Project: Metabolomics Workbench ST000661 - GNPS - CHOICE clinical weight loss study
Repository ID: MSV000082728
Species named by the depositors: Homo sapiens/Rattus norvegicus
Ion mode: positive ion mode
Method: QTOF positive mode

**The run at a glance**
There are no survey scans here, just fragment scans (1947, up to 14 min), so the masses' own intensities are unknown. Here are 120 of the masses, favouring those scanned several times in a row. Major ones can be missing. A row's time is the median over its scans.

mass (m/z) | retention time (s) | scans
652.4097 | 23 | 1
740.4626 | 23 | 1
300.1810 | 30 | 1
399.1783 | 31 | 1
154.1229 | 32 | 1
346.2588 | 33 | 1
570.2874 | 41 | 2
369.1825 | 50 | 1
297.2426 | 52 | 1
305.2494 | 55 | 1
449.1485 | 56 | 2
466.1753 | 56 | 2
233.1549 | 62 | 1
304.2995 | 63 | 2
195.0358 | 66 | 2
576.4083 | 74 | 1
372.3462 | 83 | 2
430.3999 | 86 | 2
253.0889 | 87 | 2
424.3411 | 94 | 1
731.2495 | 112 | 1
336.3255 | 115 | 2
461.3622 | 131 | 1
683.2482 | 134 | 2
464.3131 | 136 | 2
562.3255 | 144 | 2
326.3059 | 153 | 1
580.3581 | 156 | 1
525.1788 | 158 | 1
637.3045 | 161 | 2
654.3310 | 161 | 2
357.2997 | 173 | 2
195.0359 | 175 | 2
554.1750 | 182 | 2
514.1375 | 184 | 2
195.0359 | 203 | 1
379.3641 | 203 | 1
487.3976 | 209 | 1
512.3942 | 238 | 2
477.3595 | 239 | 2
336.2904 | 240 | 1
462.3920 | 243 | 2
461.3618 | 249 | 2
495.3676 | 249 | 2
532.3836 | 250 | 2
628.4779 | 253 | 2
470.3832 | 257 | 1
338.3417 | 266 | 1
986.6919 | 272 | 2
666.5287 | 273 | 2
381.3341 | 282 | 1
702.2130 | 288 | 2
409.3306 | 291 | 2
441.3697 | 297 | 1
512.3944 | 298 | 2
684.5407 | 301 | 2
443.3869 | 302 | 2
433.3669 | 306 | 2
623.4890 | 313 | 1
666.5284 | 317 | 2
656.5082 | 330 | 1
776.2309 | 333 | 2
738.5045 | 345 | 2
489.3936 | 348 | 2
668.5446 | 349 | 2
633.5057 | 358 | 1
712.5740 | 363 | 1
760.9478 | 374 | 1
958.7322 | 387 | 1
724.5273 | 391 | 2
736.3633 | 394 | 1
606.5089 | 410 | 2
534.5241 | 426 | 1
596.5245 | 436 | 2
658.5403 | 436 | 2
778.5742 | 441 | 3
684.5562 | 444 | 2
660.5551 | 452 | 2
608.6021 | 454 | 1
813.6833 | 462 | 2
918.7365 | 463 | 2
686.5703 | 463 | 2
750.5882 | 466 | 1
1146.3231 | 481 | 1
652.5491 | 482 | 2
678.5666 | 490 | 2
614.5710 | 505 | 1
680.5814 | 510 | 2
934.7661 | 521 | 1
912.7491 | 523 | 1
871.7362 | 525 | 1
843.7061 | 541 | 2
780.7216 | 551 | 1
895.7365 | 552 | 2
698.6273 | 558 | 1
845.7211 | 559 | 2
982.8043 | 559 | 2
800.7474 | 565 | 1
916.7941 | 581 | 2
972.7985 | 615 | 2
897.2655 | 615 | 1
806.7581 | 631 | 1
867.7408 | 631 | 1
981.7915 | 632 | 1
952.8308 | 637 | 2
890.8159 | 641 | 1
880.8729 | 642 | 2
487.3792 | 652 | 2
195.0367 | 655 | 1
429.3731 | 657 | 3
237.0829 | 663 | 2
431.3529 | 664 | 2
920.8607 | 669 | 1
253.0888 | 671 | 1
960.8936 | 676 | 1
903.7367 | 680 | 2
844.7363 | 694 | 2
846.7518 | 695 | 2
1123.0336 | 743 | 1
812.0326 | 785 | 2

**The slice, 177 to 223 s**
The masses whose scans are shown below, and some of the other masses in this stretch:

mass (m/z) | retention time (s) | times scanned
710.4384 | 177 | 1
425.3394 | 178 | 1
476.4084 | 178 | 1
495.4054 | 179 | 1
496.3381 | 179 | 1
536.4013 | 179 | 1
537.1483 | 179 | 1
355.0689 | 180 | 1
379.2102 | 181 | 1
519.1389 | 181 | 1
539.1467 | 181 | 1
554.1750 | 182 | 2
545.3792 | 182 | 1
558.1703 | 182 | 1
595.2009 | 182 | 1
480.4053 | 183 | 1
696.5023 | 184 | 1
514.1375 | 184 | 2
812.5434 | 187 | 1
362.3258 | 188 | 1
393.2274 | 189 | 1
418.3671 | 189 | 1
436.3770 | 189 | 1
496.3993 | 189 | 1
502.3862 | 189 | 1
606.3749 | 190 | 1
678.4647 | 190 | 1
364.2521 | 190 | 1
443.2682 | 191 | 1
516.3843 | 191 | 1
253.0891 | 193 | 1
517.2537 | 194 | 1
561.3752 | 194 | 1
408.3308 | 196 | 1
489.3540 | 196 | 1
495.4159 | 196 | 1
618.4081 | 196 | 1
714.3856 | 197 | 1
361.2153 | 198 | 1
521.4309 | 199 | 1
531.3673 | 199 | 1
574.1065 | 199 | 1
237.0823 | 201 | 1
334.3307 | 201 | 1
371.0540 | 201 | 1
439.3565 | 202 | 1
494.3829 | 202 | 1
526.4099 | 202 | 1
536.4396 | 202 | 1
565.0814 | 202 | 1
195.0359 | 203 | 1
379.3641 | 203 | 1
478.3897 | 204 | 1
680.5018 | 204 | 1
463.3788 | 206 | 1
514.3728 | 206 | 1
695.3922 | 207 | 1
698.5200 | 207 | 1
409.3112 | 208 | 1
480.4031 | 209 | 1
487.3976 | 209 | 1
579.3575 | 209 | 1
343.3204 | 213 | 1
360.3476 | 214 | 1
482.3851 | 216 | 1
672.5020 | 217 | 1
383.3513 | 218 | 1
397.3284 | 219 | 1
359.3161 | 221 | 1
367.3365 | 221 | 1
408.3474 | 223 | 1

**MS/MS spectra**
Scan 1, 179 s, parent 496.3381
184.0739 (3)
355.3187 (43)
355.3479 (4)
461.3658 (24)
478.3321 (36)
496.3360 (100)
Precursor ion composition C24H51NO7P+; no structure assigned.
Peaks:
184.0739 = C5H15NO4P+
478.3321 = C24H49NO6P+ (H2O lost)
496.3360 = precursor

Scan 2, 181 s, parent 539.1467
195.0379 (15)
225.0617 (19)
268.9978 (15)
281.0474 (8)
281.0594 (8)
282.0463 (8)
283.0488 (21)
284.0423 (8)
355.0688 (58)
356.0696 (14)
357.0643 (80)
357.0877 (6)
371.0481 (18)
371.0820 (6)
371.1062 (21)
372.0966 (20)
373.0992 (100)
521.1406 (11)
Precursor loses H2O to 521.1406. Tentative formulas, best first: C23H27N2O13+, score 0.13; C19H31N4O10S2+, score 0.12. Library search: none.

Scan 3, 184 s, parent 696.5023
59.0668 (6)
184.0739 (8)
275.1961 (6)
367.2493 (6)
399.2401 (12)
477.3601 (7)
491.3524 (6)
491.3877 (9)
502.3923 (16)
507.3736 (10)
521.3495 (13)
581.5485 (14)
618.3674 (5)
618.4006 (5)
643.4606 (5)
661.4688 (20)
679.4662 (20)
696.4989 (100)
Precursor loses H2O + NH3 to 661.4688. No confident formula. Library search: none.

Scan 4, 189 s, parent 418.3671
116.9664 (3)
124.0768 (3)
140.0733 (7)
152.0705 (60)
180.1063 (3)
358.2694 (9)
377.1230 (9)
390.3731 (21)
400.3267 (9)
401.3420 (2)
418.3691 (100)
Composition C27H48NO2+; not identified further.
Peaks:
124.0768 = C7H10NO+
152.0705 = C8H10NO2+
390.3731 = C26H48NO+ (CO lost)
418.3691 = precursor

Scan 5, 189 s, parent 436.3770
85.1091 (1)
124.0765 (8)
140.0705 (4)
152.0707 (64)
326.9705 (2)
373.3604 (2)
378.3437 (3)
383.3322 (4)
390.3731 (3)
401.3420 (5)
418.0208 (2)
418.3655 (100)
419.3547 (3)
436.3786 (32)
Composition C27H50NO3+; not identified further.

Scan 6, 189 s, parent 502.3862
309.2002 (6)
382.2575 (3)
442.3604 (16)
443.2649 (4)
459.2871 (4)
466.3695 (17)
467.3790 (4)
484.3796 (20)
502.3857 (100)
Precursor loses H2O to 484.3796, 2 H2O to 466.3695. No confident formula. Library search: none.

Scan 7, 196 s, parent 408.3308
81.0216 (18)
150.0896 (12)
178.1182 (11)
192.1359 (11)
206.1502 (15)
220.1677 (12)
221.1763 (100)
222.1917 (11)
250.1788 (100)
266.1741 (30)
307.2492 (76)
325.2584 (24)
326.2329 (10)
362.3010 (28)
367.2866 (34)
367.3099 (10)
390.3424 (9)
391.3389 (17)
Tentative formulas, best first: C21H46NO6+, score 0.16. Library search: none.

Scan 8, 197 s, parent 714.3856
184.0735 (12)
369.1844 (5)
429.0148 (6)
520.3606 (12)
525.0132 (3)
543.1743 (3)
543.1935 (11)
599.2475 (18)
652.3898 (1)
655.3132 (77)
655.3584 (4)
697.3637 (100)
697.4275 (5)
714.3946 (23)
Precursor loses NH3 to 697.3637, C3H9N to 655.3132. Tentative formulas, best first: C39H56NO11+, score 0.13. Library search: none.

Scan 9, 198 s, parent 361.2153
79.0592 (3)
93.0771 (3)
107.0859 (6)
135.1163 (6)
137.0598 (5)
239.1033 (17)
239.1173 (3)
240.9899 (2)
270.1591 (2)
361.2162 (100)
Low-mass fragments fit 135.1163 C10H15+, 107.0859 C8H11+. No confident formula. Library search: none.

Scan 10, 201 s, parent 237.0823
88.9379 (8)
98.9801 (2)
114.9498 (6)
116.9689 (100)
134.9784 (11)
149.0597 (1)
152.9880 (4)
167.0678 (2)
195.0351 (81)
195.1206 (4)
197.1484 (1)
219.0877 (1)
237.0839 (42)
Reads as inorganic or metal-containing ion.

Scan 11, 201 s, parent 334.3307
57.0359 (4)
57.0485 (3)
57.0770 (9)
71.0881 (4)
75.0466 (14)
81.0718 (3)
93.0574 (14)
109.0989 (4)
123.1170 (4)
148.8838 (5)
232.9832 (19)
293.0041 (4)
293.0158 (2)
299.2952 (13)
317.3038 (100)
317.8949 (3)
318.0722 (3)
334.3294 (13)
Tentative composition C19H44NO3+. A better scan would help confirm this.

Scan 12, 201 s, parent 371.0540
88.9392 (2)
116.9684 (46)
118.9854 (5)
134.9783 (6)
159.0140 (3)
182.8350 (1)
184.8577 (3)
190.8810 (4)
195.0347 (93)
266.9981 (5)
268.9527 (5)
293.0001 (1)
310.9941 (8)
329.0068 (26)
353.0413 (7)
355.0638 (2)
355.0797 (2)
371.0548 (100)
Reads as metal adduct ion.

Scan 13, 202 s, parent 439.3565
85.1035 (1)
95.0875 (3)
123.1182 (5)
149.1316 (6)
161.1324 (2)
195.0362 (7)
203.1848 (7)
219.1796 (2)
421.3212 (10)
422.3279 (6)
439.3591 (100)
Tentative composition C30H47O2+. A better scan would help confirm this.

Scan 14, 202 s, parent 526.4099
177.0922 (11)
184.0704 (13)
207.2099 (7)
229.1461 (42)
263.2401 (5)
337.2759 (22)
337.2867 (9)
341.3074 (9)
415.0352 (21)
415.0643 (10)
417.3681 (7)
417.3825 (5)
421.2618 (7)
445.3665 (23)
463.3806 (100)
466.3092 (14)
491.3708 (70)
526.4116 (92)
Composition C30H56NO6+; not identified further. A better scan would help confirm this.
Peaks:
177.0922 = C11H13O2+
229.1461 = C15H19NO+•
337.2759 = C21H37O3+ (C9H19NO3 lost)
341.3074 = C21H41O3+ (C9H15NO3 lost)
445.3665 = C29H49O3+
463.3806 = C29H51O4+ (CH5NO2 lost)
526.4116 = precursor

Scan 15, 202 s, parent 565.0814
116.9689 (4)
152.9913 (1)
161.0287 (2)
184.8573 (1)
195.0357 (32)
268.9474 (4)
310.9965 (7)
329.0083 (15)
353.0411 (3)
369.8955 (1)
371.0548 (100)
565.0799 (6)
Tentative formulas, best first: C16H27N2O16P2+, score 0.21. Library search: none.

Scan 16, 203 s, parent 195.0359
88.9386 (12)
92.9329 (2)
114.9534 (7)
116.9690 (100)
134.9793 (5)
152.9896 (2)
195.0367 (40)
Reads as inorganic or metal-containing ion.

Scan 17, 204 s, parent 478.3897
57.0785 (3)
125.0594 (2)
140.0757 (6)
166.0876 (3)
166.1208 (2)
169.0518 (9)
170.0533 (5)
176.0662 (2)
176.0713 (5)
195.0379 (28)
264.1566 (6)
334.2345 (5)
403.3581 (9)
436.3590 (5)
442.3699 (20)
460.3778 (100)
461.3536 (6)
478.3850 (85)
Precursor loses 2 H2O to 442.3699. Tentative formulas, best first: C29H52NO4+, score 0.93. If right, neutral C29H51NO4, [M+H]+. If C29H52NO4+: assigned ions: 460.3778 C29H50NO3+, 442.3699 C29H48NO2+, 403.3581 C27H47O2+, 176.0713 C10H10NO2+. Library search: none.

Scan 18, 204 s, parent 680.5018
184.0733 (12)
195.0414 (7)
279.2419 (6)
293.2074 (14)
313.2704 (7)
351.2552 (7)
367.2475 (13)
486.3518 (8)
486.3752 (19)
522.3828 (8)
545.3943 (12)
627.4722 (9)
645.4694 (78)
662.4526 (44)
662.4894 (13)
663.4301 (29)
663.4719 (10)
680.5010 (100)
Precursor loses H2O + NH3 to 645.4694. No confident formula. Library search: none.

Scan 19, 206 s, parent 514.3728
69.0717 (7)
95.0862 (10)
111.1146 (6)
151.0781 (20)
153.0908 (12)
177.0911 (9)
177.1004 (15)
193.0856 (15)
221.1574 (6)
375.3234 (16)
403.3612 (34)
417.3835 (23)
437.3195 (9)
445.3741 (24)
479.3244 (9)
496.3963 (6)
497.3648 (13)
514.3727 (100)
Tentative composition C28H52NO7+.

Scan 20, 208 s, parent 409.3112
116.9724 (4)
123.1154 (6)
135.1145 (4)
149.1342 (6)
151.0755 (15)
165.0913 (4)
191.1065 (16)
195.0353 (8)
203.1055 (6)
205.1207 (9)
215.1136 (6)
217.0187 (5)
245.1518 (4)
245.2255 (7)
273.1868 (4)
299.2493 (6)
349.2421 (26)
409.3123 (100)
No confident formula. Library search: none.

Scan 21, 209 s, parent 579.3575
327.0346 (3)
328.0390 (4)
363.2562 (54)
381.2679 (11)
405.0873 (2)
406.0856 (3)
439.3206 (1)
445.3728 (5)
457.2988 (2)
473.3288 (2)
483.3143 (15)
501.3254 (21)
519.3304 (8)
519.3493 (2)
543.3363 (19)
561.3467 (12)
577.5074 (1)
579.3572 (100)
Tentative formulas, best first: C38H47N2O3+, score 0.39. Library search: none.

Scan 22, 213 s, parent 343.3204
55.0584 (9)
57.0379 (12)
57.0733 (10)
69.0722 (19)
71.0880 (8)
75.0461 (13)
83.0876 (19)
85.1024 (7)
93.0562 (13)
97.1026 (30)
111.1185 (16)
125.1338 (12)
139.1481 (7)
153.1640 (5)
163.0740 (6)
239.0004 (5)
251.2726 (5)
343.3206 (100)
Tentative composition C21H43O3+. A better scan would help confirm this.

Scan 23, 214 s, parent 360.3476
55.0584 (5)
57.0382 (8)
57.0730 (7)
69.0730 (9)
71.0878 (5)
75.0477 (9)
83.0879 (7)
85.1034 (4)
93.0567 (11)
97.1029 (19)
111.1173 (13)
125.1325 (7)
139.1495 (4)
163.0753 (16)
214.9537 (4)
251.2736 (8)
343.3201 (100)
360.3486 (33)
Tentative formulas, best first: C21H46NO3+, score 0.82. If C21H46NO3+: assigned product ions: 343.3201 C21H43O3+, 251.2736 C18H35+, 125.1325 C9H17+, 111.1173 C8H15+. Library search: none.

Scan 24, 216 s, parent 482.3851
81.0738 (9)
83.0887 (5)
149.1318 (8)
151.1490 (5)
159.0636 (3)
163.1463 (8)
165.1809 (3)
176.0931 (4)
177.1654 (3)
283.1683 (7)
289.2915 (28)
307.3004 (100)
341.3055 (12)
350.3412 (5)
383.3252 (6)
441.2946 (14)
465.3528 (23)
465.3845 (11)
Tentative formulas, best first: C28H52NO5+, score 0.20. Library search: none.

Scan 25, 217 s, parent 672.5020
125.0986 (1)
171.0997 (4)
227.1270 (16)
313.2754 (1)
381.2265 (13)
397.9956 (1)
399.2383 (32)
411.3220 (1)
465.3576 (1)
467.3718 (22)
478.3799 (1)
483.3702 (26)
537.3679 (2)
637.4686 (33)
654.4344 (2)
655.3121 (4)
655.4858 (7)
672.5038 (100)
Tentative composition C37H70NO9+.
Peaks:
313.2754 = C19H37O3+
399.2383 = C21H35O7+
467.3718 = C28H51O5+
483.3702 = C28H51O6+ (C9H19NO3 lost)
637.4686 = C37H65O8+ (H2O + NH3 lost)
672.5038 = precursor

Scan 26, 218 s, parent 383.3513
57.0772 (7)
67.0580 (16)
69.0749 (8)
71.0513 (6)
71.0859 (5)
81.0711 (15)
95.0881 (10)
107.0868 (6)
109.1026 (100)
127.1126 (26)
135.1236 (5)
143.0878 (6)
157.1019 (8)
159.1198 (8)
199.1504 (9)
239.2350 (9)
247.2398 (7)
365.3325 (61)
Tentative composition C24H47O3+.

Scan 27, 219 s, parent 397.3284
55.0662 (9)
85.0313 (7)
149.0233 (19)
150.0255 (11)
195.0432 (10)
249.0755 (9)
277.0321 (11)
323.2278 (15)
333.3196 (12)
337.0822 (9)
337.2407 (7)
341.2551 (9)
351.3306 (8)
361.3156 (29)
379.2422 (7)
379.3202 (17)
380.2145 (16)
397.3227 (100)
Precursor loses H2O to 379.3202. No confident formula. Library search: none.

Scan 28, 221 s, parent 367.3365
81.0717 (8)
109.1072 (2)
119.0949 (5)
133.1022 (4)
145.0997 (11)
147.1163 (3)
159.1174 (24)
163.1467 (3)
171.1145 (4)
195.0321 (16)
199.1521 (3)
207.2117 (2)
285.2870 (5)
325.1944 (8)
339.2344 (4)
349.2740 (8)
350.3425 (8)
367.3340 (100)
Low-mass fragments fit 159.1174 C12H15+, 147.1163 C11H15+, 133.1022 C10H13+. No confident formula. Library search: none.

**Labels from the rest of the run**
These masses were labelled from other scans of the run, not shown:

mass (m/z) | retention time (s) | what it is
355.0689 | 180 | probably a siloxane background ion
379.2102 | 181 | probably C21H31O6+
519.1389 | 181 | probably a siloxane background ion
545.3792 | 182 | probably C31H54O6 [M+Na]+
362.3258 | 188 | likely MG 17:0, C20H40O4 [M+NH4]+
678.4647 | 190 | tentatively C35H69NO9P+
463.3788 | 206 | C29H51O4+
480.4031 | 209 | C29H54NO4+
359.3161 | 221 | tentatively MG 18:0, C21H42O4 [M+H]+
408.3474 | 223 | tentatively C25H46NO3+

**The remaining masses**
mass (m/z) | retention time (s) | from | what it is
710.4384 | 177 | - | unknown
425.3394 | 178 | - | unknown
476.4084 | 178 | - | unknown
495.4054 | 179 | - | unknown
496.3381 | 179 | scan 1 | C24H51NO7P+
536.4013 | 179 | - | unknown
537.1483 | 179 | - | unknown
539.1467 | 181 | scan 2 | unknown
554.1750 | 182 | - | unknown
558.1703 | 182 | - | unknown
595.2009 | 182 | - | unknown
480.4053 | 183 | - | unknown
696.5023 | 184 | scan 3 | unknown
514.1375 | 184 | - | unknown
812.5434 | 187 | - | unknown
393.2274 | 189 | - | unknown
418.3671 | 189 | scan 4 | C27H48NO2+
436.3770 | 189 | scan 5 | probably C27H50NO3+
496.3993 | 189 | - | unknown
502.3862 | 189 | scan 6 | unknown
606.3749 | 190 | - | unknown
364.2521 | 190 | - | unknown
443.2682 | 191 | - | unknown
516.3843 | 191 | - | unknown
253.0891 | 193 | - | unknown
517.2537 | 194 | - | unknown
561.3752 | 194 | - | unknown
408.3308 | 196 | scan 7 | unknown
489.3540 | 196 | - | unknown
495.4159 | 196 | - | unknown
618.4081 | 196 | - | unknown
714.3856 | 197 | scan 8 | unknown
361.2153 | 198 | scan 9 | unknown
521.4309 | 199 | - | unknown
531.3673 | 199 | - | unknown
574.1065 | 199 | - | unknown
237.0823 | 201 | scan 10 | probably an inorganic or metal-containing ion
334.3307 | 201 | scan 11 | tentatively C19H44NO3+
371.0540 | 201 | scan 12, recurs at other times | probably a metal adduct ion (perhaps background, or a peak's tail)
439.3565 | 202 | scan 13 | tentatively C30H47O2+
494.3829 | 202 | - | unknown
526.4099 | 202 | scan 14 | probably C30H56NO6+
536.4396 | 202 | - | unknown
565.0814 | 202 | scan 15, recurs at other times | unknown (perhaps background, or a peak's tail)
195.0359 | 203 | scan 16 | probably an inorganic or metal-containing ion
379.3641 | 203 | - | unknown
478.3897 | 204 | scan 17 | unknown
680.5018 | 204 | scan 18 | unknown
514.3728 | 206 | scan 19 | tentatively C28H52NO7+
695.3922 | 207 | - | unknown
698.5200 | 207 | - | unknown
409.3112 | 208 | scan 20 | unknown
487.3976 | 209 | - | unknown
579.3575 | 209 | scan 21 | unknown
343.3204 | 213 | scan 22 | tentatively C21H43O3+
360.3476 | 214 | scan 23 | unknown
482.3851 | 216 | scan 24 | unknown
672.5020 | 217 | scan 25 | tentatively C37H70NO9+
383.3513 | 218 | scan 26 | tentatively C24H47O3+
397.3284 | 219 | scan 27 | unknown
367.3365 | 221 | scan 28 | unknown